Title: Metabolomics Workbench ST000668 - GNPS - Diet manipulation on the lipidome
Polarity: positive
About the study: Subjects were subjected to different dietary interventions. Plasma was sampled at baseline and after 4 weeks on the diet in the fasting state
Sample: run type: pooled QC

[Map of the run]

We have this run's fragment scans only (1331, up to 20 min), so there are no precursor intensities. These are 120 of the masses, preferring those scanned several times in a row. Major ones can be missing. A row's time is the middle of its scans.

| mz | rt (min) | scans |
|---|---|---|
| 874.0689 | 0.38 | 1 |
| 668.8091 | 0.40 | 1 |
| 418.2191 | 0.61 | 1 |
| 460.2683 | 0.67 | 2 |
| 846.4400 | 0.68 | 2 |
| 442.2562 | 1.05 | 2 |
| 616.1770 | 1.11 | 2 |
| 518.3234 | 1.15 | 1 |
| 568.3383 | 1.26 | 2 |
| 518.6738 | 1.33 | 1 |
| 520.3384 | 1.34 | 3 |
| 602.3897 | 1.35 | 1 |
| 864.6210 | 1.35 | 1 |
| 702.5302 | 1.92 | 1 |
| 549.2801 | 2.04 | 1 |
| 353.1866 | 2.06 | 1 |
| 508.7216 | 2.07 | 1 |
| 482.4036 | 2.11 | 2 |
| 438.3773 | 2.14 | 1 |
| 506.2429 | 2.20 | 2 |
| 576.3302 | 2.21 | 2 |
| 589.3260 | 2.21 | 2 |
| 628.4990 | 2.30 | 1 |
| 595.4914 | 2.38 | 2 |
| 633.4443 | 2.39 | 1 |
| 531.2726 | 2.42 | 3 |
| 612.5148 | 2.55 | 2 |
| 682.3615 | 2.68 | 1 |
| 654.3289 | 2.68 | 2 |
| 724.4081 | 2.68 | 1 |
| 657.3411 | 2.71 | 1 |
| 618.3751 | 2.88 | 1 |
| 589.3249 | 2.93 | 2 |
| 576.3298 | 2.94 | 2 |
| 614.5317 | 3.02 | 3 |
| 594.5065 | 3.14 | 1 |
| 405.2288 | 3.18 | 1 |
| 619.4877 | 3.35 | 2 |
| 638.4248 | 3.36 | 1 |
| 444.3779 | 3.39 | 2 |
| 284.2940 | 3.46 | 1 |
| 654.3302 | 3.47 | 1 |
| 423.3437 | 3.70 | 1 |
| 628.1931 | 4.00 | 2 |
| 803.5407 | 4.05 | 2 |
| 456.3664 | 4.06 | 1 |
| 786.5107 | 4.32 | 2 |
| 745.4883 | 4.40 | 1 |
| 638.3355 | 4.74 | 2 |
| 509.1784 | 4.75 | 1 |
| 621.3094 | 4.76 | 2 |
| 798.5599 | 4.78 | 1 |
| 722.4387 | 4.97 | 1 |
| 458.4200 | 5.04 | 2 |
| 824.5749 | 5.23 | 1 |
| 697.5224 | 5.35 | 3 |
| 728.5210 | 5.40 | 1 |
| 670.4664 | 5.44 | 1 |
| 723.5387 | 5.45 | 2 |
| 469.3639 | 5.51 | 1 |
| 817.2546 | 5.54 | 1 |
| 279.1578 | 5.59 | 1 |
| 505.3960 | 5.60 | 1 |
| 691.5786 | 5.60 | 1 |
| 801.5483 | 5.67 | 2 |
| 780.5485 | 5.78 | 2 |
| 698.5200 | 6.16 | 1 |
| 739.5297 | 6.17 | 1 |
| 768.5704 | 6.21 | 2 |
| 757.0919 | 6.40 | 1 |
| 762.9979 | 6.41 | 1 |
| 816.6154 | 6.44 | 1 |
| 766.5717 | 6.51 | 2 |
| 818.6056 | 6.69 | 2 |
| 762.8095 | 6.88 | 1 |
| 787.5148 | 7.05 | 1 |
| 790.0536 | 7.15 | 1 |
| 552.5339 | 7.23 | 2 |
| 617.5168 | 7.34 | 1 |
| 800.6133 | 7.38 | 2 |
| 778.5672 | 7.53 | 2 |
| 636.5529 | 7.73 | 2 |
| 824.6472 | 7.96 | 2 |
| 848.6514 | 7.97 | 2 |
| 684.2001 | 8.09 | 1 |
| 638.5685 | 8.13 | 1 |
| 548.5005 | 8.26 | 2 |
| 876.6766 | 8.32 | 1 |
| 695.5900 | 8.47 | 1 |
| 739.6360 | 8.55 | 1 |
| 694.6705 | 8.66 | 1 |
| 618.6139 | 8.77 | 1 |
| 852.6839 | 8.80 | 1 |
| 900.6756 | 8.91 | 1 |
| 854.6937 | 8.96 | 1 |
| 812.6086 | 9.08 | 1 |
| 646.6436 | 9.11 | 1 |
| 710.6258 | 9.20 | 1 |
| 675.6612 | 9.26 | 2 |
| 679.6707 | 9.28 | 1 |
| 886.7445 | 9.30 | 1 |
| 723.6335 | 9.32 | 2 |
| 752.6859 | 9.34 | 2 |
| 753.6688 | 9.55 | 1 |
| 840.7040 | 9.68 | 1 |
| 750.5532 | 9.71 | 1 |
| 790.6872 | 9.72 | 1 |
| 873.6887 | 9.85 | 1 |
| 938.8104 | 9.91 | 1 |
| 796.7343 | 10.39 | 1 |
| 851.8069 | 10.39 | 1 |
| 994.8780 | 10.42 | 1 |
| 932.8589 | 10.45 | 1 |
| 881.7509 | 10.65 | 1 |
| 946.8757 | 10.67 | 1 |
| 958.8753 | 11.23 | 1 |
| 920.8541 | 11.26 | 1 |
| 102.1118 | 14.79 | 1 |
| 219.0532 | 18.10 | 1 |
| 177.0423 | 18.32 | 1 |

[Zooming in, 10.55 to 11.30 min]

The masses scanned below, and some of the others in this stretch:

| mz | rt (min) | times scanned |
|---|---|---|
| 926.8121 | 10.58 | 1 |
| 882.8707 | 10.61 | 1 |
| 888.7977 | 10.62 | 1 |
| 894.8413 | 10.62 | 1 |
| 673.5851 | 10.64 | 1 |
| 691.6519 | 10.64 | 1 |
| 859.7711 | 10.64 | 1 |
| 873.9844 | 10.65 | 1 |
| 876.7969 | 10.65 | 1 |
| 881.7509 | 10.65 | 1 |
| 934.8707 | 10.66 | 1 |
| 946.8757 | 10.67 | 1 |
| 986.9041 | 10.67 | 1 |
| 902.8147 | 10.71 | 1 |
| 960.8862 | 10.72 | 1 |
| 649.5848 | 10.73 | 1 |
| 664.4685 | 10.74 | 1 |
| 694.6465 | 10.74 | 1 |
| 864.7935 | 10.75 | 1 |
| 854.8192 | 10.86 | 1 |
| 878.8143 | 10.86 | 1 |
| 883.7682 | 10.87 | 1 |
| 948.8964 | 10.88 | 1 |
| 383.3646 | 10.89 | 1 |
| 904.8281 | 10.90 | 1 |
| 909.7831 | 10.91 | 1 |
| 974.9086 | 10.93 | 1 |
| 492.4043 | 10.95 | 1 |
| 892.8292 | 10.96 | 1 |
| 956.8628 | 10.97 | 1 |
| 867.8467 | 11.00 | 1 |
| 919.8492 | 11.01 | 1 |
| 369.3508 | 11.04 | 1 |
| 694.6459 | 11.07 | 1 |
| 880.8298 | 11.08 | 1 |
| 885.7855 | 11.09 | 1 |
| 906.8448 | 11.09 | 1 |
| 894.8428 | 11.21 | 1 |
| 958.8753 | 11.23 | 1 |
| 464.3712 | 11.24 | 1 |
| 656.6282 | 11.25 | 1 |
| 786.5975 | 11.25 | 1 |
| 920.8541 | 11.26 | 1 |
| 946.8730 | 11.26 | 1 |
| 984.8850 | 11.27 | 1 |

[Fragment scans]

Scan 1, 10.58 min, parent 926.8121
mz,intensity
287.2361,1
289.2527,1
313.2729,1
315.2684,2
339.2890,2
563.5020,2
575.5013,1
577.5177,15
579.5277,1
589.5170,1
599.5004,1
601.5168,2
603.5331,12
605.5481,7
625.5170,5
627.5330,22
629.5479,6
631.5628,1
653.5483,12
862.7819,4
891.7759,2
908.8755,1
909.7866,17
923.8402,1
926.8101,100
Lipid: TG 56:5 (C59H104O6, [M+NH4]+).
Peak assignments: 315.2684: C22H35O+ | 339.2890: C21H39O3+ | 563.5020: C36H67O4+ | 575.5013: C37H67O4+ | 577.5177: C37H69O4+ | 589.5170: C38H69O4+ | 599.5004: C39H67O4+ | 601.5168: C39H69O4+ | 603.5331: C39H71O4+ | 605.5481: C39H73O4+ | 625.5170: C41H69O4+ | 627.5330: C41H71O4+ | 629.5479: C41H73O4+ | 653.5483: C43H73O4+ | 862.7819: C54H104NO6+ (C5H4 lost) | 891.7759: C59H103O5+ (H2O + NH3 lost) | 909.7866: C59H105O6+ (NH3 lost) | 926.8101: precursor

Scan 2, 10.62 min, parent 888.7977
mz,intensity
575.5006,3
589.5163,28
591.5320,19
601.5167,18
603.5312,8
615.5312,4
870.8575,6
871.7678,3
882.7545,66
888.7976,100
triacylglycerol; TG 53:3; C56H102O6; [M+NH4]+. Only the total of carbons and double bonds is known.
Peak assignments: 575.5006: C37H67O4+ | 589.5163: C38H69O4+ | 591.5320: C38H71O4+ | 601.5167: C39H69O4+ | 603.5312: C39H71O4+ | 615.5312: C40H71O4+ | 888.7976: precursor

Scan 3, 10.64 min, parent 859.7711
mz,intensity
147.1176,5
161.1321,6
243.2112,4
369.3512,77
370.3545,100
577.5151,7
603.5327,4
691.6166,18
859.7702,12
Best ion formula, uncertain: C55H103O6+.

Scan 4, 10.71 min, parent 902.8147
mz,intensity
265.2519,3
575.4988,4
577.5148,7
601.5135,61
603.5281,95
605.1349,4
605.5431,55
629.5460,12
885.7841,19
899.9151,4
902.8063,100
Lipid: TG 54:3 (C57H104O6, [M+NH4]+). Only the total of carbons and double bonds is known.
Peak assignments: 575.4988: C37H67O4+ | 577.5148: C37H69O4+ | 629.5460: C41H73O4+ | 885.7841: C57H105O6+ (NH3 lost) | 902.8063: precursor

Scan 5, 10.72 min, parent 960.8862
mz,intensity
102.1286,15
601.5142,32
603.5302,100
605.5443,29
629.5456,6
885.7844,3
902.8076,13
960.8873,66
Best ion formula, uncertain: C61H118NO6+.
Peak assignments: 603.5302: C39H71O4+ | 960.8873: precursor

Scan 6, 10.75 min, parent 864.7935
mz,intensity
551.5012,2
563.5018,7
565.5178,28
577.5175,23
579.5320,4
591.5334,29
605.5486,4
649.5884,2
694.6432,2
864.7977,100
triacylglycerol; TG 51:1; C54H102O6; [M+NH4]+. Only the total of carbons and double bonds is known.
Peak assignments: 551.5012: C35H67O4+ | 563.5018: C36H67O4+ | 565.5178: C36H69O4+ | 577.5175: C37H69O4+ | 579.5320: C37H71O4+ | 591.5334: C38H71O4+ | 605.5486: C39H73O4+ | 864.7977: precursor

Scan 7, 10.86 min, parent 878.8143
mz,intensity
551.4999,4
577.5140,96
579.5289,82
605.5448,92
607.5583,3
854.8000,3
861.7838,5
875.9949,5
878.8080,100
[M+NH4]+ of TG 52:1, C55H104O6 (rule-based lipid annotation). Sum composition; the individual chains are not resolved.
Peak assignments: 551.4999: C35H67O4+ | 861.7838: C55H105O6+ (NH3 lost) | 878.8080: precursor

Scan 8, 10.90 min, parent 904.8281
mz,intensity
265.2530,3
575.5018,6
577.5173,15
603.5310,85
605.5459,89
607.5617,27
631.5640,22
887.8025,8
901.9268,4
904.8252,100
triacylglycerol; TG 54:2; C57H106O6; [M+NH4]+.
Peak assignments: 575.5018: C37H67O4+ | 577.5173: C37H69O4+ | 603.5310: C39H71O4+ | 605.5459: C39H73O4+ | 607.5617: C39H75O4+ | 631.5640: C41H75O4+ | 887.8025: C57H107O6+ (NH3 lost) | 904.8252: precursor

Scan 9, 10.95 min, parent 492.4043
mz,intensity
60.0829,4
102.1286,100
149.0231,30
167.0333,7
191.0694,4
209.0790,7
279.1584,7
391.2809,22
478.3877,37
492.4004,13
Composition C30H54NO4+; not identified further.
Peak assignments: 102.1286: C6H16N+ | 149.0231: C8H5O3+ | 167.0333: C8H7O4+ | 279.1584: C16H23O4+ | 478.3877: C29H52NO4+ (CH2 lost) | 492.4004: precursor

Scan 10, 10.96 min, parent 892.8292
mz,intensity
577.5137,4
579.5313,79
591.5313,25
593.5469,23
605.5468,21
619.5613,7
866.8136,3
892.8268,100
[M+NH4]+ of TG 53:1, C56H106O6 (rule-based lipid annotation).
Peak assignments: 579.5313: C37H71O4+ | 591.5313: C38H71O4+ | 593.5469: C38H73O4+ | 605.5468: C39H73O4+ | 619.5613: C40H75O4+ | 892.8268: precursor

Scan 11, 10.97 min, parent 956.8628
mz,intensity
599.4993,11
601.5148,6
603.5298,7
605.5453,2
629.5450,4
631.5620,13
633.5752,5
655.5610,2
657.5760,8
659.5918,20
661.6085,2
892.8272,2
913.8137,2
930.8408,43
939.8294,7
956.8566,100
Lipid: TG 58:4 (C61H110O6, [M+NH4]+).
Peak assignments: 599.4993: C39H67O4+ | 601.5148: C39H69O4+ | 631.5620: C41H75O4+ | 661.6085: C43H81O4+ | 892.8272: C56H110NO6+ (C5H4 lost) | 956.8566: precursor

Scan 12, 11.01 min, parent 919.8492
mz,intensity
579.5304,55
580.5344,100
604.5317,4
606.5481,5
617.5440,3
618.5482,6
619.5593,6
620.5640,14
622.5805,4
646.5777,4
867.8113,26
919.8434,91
Best ion formula, uncertain: C58H112NO6+. What was isolated is the M+1 isotope of that ion.

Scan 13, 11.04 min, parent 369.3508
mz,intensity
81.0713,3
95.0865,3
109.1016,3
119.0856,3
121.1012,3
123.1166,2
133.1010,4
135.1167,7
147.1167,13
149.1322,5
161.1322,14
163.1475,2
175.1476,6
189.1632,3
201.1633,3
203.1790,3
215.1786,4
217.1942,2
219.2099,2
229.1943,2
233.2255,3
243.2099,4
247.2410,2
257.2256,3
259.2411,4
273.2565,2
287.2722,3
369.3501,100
Composition C27H45+; not identified further. Likely class: Steroids and steroid derivatives.
Peak assignments: 95.0865: C7H11+ | 109.1016: C8H13+ | 119.0856: C9H11+ | 121.1012: C9H13+ | 123.1166: C9H15+ | 133.1010: C10H13+ | 135.1167: C10H15+ | 147.1167: C11H15+ | 149.1322: C11H17+ | 161.1322: C12H17+ | 163.1475: C12H19+ | 175.1476: C13H19+ | 189.1632: C14H21+ | 201.1633: C15H21+ | 203.1790: C15H23+ | 215.1786: C16H23+ | 217.1942: C16H25+ | 219.2099: C16H27+ | 229.1943: C17H25+ | 233.2255: C17H29+ | 243.2099: C18H27+ | 247.2410: C18H31+ | 257.2256: C19H29+ | 259.2411: C19H31+ | 273.2565: C20H33+ (C7H12 lost) | 287.2722: C21H35+ (C6H10 lost) | 369.3501: precursor

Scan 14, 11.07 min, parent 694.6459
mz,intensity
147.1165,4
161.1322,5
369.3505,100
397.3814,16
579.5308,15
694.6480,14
CE 20:2, C47H80O2, [M+NH4]+; cholesteryl ester by its class-specific fragments. Double-bond position and branching are not determined.
Peak assignments: 147.1165: C11H15+ | 161.1322: C12H17+ | 369.3505: C27H45+ | 397.3814: C29H49+ | 694.6480: precursor

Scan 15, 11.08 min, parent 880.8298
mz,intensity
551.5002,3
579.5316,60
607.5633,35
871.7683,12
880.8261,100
[M+NH4]+ of TG 52:0, C55H106O6 (rule-based lipid annotation). Sum composition; the individual chains are not resolved.
Peak assignments: 551.5002: C35H67O4+ | 579.5316: C37H71O4+ | 607.5633: C39H75O4+ | 880.8261: precursor

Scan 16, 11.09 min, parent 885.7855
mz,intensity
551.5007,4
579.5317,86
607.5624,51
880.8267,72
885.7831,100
Appears at about the same time as scan 15, and the two masses fit one molecule, C55H106O6, as [M+NH4]+ there and [M+Na]+ here. So this ion is probably C55H106NaO6+.

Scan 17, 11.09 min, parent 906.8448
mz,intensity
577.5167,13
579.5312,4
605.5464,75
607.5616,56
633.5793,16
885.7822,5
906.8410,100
Level 3: TG 54:1 | C57H108O6 | [M+NH4]+. Sum composition; the individual chains are not resolved.
Peak assignments: 577.5167: C37H69O4+ | 579.5312: C37H71O4+ | 605.5464: C39H73O4+ | 607.5616: C39H75O4+ | 633.5793: C41H77O4+ | 906.8410: precursor

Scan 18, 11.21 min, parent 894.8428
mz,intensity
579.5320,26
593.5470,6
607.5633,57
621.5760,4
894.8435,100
[M+NH4]+ of TG 53:0, C56H108O6 (rule-based lipid annotation).
Peak assignments: 579.5320: C37H71O4+ | 593.5470: C38H73O4+ | 607.5633: C39H75O4+ | 894.8435: precursor

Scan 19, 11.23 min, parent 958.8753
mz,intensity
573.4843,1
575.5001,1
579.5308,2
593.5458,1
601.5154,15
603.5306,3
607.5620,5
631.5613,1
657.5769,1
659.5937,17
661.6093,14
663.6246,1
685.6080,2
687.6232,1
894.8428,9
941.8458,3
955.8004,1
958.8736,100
Composition C61H116NO6+; not identified further. Likely class: Glycerolipids.
Peak assignments: 573.4843: C37H65O4+ | 575.5001: C37H67O4+ | 579.5308: C37H71O4+ | 601.5154: C39H69O4+ | 603.5306: C39H71O4+ | 607.5620: C39H75O4+ | 657.5769: C43H77O4+ | 659.5937: C43H79O4+ | 661.6093: C43H81O4+ | 663.6246: C43H83O4+ | 685.6080: C45H81O4+ | 894.8428: C56H112NO6+ (C5H4 lost) | 941.8458: C61H113O6+ (NH3 lost) | 958.8736: precursor

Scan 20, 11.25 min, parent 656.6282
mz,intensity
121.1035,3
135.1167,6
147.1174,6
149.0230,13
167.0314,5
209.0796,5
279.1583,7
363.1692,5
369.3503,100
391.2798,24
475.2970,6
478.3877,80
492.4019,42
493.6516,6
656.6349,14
Fragments are those of a cholesteryl ester. Mass fits CE 17:0, C44H78O2, as [M+NH4]+. The spectrum gives chain length, not branching or attachment site.
Peak assignments: 135.1167: C10H15+ | 147.1174: C11H15+ | 369.3503: C27H45+ | 656.6349: precursor

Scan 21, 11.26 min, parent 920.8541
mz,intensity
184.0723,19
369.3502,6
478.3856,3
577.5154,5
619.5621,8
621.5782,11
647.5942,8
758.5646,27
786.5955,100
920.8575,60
Composition C58H114NO6+; not identified further. A better scan would help confirm this. Some main peaks are unassigned, so the spectrum may be mixed.

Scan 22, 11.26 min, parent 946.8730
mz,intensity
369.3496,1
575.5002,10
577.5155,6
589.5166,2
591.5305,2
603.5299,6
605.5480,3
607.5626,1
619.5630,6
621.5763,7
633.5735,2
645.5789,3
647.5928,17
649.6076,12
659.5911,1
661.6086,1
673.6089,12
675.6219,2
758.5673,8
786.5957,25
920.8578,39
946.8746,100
Composition C60H116NO6+; not identified further.
Peak assignments: 575.5002: C37H67O4+ | 577.5155: C37H69O4+ | 589.5166: C38H69O4+ | 591.5305: C38H71O4+ | 603.5299: C39H71O4+ | 605.5480: C39H73O4+ | 619.5630: C40H75O4+ | 645.5789: C42H77O4+ | 647.5928: C42H79O4+ | 673.6089: C44H81O4+ | 920.8578: C58H114NO6+ (C2H2 lost) | 946.8746: precursor

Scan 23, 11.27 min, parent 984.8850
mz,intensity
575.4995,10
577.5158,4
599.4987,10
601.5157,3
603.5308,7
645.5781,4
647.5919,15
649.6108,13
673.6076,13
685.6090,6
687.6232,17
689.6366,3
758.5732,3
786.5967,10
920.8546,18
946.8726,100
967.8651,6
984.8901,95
Composition C63H118NO6+; not identified further. Likely class: Glycerolipids.
Peak assignments: 575.4995: C37H67O4+ | 577.5158: C37H69O4+ | 599.4987: C39H67O4+ | 603.5308: C39H71O4+ | 649.6108: C42H81O4+ | 673.6076: C44H81O4+ | 685.6090: C45H81O4+ | 687.6232: C45H83O4+ | 920.8546: C62H112O4+• | 946.8726: C60H116NO6+ (C3H2 lost) | 967.8651: C63H115O6+ (NH3 lost) | 984.8901: precursor

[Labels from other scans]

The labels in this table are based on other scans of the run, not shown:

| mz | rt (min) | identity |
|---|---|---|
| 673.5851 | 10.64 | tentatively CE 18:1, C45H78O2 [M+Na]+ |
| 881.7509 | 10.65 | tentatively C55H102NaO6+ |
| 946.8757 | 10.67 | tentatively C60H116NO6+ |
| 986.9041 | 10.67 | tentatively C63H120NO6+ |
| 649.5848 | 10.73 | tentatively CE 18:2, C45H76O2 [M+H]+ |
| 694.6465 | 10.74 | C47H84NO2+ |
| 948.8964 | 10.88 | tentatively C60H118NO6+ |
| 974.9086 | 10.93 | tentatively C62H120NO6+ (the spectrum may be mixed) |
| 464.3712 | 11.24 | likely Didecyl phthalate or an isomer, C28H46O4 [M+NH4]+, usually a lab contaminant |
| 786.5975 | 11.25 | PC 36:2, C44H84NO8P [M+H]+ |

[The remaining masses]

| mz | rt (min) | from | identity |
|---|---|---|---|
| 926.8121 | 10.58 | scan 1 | TG 56:5, C59H104O6 [M+NH4]+ |
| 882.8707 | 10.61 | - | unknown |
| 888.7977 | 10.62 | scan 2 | TG 53:3, C56H102O6 [M+NH4]+ |
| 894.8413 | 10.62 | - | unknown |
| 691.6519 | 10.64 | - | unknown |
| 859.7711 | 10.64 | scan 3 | tentatively C55H103O6+ |
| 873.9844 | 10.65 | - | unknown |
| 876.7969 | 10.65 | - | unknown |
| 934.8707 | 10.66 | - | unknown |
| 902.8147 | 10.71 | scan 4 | TG 54:3, C57H104O6 [M+NH4]+ |
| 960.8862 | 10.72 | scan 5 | tentatively C61H118NO6+ |
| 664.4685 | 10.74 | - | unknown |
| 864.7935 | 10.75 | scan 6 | TG 51:1, C54H102O6 [M+NH4]+ |
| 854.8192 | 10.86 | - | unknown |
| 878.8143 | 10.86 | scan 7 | TG 52:1, C55H104O6 [M+NH4]+ |
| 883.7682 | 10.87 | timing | probably [M+Na]+ of the molecule that gives 878.8143 (TG 52:1) |
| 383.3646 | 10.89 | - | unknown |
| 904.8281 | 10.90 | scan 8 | TG 54:2, C57H106O6 [M+NH4]+ |
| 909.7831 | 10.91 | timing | probably [M+Na]+ of the molecule that gives 904.8281 (TG 54:2) |
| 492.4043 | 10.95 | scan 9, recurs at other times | C30H54NO4+ (perhaps background, or a peak's tail) |
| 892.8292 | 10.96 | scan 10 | TG 53:1, C56H106O6 [M+NH4]+ |
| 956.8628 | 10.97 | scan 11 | TG 58:4, C61H110O6 [M+NH4]+ |
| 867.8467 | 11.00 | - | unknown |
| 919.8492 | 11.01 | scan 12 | perhaps an isotope peak of C58H112NO6+ |
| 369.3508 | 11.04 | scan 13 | C27H45+ |
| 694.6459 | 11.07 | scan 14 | CE 20:2, C47H80O2 [M+NH4]+ |
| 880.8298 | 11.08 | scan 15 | TG 52:0, C55H106O6 [M+NH4]+ |
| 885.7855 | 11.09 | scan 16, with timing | probably [M+Na]+ of the molecule that gives 880.8298 (TG 52:0) |
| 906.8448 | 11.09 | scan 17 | TG 54:1, C57H108O6 [M+NH4]+ |
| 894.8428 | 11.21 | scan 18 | TG 53:0, C56H108O6 [M+NH4]+ |
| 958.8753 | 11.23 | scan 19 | C61H116NO6+ |
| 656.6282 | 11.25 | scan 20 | CE 17:0, C44H78O2 [M+NH4]+ |
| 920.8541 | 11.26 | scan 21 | probably C58H114NO6+ (the spectrum may be mixed) |
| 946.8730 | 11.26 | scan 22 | C60H116NO6+ |
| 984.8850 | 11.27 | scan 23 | C63H118NO6+ |

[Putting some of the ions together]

- At 10.86 min, 2 masses probably come from one molecule, TG 52:1 (C55H104O6): 878.8143 [M+NH4]+ and 883.7682 [M+Na]+.
- At 10.90 min, 2 masses probably come from one molecule, TG 54:2 (C57H106O6): 904.8281 [M+NH4]+ and 909.7831 [M+Na]+.
- At 11.08 min, 2 masses probably come from one molecule, TG 52:0 (C55H106O6): 880.8298 [M+NH4]+ and 885.7855 [M+Na]+.